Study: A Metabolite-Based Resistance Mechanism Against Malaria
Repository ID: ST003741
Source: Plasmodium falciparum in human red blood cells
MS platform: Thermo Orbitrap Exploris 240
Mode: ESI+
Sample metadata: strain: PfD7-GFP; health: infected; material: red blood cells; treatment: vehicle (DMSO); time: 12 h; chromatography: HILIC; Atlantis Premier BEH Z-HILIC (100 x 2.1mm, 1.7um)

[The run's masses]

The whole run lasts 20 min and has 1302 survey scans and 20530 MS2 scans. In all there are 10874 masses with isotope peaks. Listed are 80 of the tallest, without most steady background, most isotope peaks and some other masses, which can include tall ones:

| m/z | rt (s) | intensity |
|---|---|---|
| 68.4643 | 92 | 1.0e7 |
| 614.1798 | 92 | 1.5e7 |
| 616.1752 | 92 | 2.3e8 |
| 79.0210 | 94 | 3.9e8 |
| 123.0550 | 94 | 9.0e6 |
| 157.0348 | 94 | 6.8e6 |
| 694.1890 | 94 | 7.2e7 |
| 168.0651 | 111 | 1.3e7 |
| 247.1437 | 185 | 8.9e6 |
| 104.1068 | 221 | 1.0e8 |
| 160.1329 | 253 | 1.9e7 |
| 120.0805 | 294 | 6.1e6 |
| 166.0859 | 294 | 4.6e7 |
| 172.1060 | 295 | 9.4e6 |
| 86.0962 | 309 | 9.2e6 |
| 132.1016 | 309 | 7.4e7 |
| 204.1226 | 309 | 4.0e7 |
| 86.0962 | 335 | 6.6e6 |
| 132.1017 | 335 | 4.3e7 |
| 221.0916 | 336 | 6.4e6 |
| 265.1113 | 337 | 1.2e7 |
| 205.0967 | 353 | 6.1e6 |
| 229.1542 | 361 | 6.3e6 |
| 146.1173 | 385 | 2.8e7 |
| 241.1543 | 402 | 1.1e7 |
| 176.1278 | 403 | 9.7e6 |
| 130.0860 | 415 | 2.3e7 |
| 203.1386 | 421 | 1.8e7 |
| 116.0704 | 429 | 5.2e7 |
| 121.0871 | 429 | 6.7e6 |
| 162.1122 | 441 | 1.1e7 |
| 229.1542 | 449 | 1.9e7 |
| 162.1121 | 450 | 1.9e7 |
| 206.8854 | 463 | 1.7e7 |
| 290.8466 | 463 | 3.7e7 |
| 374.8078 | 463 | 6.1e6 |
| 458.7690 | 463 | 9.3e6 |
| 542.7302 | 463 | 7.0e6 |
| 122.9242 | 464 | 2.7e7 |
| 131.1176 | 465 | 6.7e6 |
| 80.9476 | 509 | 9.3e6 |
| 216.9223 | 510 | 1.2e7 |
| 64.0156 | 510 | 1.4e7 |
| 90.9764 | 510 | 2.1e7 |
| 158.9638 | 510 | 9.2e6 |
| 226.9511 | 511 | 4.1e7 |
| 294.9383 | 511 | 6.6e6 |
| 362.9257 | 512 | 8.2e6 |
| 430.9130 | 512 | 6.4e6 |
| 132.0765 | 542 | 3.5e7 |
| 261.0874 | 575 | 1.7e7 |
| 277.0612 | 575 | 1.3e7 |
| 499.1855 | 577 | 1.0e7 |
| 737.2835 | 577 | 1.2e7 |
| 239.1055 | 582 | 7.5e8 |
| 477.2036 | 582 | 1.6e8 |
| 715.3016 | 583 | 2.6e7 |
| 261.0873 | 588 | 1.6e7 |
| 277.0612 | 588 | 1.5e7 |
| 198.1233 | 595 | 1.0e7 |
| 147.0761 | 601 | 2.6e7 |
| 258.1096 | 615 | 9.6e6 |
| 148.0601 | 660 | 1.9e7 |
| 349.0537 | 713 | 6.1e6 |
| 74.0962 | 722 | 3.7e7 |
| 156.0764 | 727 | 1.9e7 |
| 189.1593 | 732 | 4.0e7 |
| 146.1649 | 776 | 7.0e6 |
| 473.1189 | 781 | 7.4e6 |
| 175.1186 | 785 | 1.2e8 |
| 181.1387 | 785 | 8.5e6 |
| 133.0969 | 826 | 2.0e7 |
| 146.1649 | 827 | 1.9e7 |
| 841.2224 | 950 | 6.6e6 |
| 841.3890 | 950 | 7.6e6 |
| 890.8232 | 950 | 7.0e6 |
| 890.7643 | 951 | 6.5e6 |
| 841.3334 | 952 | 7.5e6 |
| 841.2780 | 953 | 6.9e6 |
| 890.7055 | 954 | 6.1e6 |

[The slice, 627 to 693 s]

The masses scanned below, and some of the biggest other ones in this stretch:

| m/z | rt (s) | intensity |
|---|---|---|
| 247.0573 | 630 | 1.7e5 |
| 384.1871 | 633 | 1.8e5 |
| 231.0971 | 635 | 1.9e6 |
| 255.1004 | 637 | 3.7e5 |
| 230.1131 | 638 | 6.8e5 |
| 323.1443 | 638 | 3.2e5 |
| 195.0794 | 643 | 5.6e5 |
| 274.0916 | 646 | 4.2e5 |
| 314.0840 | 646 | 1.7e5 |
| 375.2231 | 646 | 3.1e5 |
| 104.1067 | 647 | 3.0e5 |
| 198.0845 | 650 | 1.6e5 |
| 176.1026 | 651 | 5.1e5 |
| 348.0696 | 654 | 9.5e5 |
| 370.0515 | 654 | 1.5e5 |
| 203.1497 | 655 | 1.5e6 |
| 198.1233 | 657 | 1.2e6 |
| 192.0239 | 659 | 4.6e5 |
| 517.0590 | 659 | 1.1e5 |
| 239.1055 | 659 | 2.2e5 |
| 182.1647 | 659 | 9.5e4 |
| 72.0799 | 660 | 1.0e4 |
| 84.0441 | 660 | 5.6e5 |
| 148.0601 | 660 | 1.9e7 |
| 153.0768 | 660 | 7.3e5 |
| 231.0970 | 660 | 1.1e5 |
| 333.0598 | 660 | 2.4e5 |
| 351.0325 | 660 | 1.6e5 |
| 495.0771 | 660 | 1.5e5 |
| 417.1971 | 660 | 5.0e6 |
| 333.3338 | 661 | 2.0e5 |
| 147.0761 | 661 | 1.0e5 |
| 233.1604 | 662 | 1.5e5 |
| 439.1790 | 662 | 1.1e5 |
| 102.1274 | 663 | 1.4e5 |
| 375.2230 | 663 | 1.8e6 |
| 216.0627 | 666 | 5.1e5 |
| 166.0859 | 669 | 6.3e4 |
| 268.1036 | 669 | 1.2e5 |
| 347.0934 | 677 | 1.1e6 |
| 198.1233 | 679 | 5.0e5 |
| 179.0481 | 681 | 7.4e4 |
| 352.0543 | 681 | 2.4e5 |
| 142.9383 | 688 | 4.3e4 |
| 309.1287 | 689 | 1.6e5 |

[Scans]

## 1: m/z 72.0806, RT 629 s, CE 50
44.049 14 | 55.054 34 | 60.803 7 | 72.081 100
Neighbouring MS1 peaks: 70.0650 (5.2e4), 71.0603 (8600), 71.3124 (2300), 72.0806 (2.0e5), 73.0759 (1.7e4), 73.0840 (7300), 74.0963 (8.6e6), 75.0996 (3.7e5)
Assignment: Ion C4H10N+, likely [M+H]+ of C4H9N; structure open.
Candidates, with the chance of each: Pyrrolidine, C1CCNC1 as [M+H]+, p=22%; 1-aminobutan-2-ol, CCC(O)CN as [M+H-H2O]+, p=3%; not listed, p=75%
Peak formulas, by exact mass: 72.081: C4H10N+ (precursor); 55.054: C4H7+ (loss of NH3); 44.049: C2H6N+ (loss of C2H4)

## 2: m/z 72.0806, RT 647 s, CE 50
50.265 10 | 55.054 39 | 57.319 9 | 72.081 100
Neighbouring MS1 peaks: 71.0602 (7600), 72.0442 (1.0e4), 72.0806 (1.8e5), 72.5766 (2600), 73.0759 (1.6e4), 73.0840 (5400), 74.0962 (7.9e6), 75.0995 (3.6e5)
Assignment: The ion is C4H10N+. A better scan would help confirm this.
Peak formulas, by exact mass: 72.081: C4H10N+ (precursor); 55.054: C4H7+ (loss of NH3)

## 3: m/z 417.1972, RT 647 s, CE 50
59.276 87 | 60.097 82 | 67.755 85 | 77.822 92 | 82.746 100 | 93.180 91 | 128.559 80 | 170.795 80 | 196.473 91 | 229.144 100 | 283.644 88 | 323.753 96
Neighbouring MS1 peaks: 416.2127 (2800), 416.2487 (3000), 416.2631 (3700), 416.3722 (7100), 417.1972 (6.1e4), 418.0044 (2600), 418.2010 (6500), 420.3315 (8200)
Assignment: The ion is C17H29N4O8+. A better scan would help confirm this. Much of the strong signal is not assigned to this ion.

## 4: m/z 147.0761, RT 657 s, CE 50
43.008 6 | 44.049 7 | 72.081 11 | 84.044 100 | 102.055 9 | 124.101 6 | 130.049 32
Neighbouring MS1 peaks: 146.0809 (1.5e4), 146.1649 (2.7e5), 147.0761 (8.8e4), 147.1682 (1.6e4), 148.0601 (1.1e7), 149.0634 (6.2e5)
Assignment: [M+H]+ of C5H10N2O3; a weak lead is Glutamine, NC(=O)CCC(N)C(=O)O or something close to it.
Candidates for C5H10N2O3 [M+H]+, with the chance of each: Glutamine, NC(=O)CCC(N)C(=O)O, p=45%; not listed, p=55%
Peak formulas, by exact mass: 130.049: C5H8NO3+ (loss of NH3); 102.055: C4H8NO2+ (loss of CH3NO); 84.044: C4H6NO+ (loss of CH5NO2); 72.081: C4H10N+ (loss of CHNO3); 44.049: C2H6N+

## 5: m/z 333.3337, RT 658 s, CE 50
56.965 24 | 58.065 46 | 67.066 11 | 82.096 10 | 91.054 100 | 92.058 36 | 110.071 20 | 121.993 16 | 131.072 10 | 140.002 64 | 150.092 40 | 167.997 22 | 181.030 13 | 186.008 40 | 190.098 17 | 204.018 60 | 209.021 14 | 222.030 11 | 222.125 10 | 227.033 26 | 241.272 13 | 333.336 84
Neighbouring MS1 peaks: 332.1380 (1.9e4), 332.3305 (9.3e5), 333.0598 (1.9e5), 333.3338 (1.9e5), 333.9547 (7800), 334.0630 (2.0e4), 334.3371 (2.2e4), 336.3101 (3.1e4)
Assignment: The ion is C23H42N+. The selected precursor is its M+1 isotope peak. The spectrum may be mixed.

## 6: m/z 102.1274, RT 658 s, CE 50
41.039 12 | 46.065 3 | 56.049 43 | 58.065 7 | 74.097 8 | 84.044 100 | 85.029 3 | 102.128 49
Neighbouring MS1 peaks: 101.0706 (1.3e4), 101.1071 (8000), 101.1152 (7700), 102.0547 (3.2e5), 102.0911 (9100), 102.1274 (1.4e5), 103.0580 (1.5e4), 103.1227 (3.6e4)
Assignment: The ion is C6H16N+. The spectrum may be mixed.

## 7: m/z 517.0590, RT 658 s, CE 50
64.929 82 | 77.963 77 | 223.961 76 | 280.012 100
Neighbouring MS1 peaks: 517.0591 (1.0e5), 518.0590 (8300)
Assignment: Likely inorganic or metal-containing ion.

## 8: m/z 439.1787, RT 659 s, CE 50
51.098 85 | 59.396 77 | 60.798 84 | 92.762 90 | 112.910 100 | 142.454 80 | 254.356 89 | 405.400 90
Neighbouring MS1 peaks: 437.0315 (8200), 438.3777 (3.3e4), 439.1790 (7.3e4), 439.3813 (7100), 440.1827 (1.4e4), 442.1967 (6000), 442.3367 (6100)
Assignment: The ion is C17H28N4NaO8+. This ion alone may not settle the call. Much of the strong signal is not assigned to this ion.

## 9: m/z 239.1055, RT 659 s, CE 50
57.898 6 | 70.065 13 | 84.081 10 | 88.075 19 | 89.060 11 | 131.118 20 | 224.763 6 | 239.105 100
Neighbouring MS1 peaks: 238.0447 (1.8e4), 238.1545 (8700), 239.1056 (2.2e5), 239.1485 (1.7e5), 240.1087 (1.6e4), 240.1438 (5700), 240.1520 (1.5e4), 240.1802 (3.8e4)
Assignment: [M+H]+ of C8H18N2O4S, probably 4-(2-Hydroxyethyl)-1-piperazineethanesulfonic acid, O=S(=O)(O)CCN1CCN(CCO)CC1.
Candidates for C8H18N2O4S [M+H]+, with the chance of each: 4-(2-Hydroxyethyl)-1-piperazineethanesulfonic acid, O=S(=O)(O)CCN1CCN(CCO)CC1, p=89%; not listed, p=11%
Peak formulas, by exact mass: 239.105: C8H19N2O4S+ (precursor); 131.118: C6H15N2O+ (*N1CCN(CCO)CC1); 89.060: C4H9O2+; 88.075: C4H10NO+; 84.081: C5H10N+; 70.065: C4H8N+

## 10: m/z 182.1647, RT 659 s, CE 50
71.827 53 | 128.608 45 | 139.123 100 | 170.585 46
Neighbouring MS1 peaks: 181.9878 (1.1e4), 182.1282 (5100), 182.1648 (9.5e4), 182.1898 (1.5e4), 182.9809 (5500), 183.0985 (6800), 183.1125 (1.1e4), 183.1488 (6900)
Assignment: The ion is C10H20N3+. A better scan would help confirm this. Much of the strong signal is not assigned to this ion.

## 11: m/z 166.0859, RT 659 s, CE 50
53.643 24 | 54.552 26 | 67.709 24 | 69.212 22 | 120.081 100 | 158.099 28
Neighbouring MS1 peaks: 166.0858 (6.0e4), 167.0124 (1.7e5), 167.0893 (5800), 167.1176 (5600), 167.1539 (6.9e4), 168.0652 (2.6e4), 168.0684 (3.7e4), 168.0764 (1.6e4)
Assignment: The ion is C9H12NO2+. A better scan would help confirm this. Much of the strong signal is not assigned to this ion.

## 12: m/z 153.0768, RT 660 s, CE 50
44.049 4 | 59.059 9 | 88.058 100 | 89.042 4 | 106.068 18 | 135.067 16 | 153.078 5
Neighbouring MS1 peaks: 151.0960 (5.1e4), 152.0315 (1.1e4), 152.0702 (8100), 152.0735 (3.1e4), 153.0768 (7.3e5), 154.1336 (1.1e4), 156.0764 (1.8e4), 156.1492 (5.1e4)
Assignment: Mass differences fit H2O to 135.067. Fragments with one fitting formula: 135.067 C6H7N4+.

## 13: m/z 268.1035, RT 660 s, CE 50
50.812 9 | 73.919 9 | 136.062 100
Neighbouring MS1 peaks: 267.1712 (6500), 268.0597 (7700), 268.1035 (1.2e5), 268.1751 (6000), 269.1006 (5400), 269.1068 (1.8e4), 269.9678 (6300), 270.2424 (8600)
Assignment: The ion is C10H14N5O4+. A better scan would help confirm this.
Candidates for C10H13N5O4 [M+H]+, with the chance of each: 2-(hydroxymethyl)-5-(2-imino-1H-purin-9-yl)oxolane-3,4-diol, N=c1nc2c(c[nH]1)ncn2C1OC(CO)C(O)C1O, p=10%; Adenosine, Nc1ncnc2c1ncn2C1OC(CO)C(O)C1O, p=4%; 2-(6-aminopurin-9-yl)oxane-3,4,5-triol, Nc1ncnc2c1ncn2C1OCC(O)C(O)C1O, p=3%; not listed, p=83%
Peak formulas, by exact mass: 136.062: C5H6N5+

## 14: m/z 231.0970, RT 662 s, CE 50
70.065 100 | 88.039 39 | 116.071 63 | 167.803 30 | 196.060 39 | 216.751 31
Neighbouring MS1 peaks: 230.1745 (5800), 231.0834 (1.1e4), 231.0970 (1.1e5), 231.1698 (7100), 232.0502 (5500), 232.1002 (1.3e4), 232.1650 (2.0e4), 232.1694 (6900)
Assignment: The ion is C9H15N2O5+. Class: Carboxylic acids and derivatives.
Peak formulas, by exact mass: 196.060: C9H10NO4+ (loss of H2O + NH3); 116.071: C5H10NO2+; 88.039: C3H6NO2+; 70.065: C4H8N+

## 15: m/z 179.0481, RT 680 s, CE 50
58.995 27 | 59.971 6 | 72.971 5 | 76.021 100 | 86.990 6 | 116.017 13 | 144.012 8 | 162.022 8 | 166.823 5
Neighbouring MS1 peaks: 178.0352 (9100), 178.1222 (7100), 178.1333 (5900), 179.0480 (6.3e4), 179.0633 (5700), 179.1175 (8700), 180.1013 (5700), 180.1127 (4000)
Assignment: The ion is C5H11N2O3S+.
Peak formulas, by exact mass: 162.022: C5H8NO3S+ (loss of NH3); 144.012: C5H6NO2S+ (loss of H2O + NH3); 116.017: C4H6NOS+ (loss of CH5NO2); 86.990: C3H3OS+ (loss of C2H8N2O2); 76.021: C2H6NS+; 58.995: C2H3S+

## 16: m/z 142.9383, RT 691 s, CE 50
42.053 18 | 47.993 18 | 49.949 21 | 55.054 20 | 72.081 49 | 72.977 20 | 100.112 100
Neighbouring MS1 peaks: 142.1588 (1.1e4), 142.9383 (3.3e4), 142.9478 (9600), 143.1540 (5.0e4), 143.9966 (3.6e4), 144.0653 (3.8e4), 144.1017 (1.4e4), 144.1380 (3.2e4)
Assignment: No annotation. The spectrum may be mixed.

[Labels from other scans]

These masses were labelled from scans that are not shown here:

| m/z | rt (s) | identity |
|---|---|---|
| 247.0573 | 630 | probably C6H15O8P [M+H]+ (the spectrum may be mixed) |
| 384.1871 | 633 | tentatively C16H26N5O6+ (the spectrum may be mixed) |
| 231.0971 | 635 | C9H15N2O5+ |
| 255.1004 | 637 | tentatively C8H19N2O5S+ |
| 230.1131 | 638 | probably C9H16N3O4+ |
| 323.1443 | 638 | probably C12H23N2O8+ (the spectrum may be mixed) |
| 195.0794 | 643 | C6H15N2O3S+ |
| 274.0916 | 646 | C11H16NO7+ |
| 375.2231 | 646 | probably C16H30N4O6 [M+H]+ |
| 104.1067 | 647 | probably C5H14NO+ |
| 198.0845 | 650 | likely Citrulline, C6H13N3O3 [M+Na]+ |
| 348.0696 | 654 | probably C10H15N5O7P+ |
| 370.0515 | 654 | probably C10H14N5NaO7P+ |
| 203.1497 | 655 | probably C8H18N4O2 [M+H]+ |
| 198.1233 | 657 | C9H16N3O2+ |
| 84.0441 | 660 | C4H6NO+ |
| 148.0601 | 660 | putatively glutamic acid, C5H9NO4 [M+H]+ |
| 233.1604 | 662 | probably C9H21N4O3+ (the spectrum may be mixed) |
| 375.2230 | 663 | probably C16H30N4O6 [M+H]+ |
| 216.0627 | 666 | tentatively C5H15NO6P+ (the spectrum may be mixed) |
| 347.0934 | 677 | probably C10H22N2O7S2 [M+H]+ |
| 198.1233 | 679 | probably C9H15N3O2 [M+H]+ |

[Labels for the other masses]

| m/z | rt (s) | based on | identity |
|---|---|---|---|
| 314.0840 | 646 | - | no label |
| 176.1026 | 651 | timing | probably [M+H]+ of the molecule that gives 198.0845 (likely Citrulline) |
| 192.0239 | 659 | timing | probably [M+2Na-H]+ of the molecule that gives 148.0601 (putatively glutamic acid) |
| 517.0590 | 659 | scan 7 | probably an inorganic or metal-containing ion |
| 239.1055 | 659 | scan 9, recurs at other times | likely 4-(2-Hydroxyethyl)-1-piperazineethanesulfonic acid, C8H18N2O4S [M+H]+, usually a lab contaminant (perhaps background, or a peak's tail) |
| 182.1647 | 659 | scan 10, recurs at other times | probably C10H20N3+ (the spectrum may be mixed) (perhaps background, or a peak's tail) |
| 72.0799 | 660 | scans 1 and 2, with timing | C4H10N+, probably an in-source fragment of the molecule that gives 147.0761 (tentatively Glutamine or an isomer) |
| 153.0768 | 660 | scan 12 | no label |
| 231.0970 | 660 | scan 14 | C9H15N2O5+ |
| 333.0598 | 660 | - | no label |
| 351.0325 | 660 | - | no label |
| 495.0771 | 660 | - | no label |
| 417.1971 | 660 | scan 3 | probably C17H29N4O8+ (the spectrum may be mixed) |
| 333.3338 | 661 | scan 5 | perhaps an isotope peak of C23H42N+ |
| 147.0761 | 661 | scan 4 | tentatively Glutamine or an isomer, C5H10N2O3 [M+H]+ |
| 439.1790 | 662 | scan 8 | probably C17H28N4NaO8+ (the spectrum may be mixed) |
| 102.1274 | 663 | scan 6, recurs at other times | probably C6H16N+ (the spectrum may be mixed) (perhaps background, or a peak's tail) |
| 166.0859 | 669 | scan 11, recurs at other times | probably C9H12NO2+ (the spectrum may be mixed) (perhaps background, or a peak's tail) |
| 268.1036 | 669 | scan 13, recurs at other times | probably C10H14N5O4+ (perhaps background, or a peak's tail) |
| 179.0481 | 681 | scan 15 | C5H11N2O3S+ |
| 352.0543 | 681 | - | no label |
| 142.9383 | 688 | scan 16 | no label |
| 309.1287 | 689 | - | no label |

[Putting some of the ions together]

- At 650 s, 2 masses probably come from one molecule, likely Citrulline (C6H13N3O3): 198.0845 [M+Na]+ and 176.1026 [M+H]+.
- At 660 s, 2 masses probably come from one molecule, putatively glutamic acid (C5H9NO4): 148.0601 [M+H]+ and 192.0239 [M+2Na-H]+.
- At 661 s, 2 masses probably come from one molecule, tentatively Glutamine or an isomer (C5H10N2O3): 147.0761 [M+H]+ and 72.0799 fragment.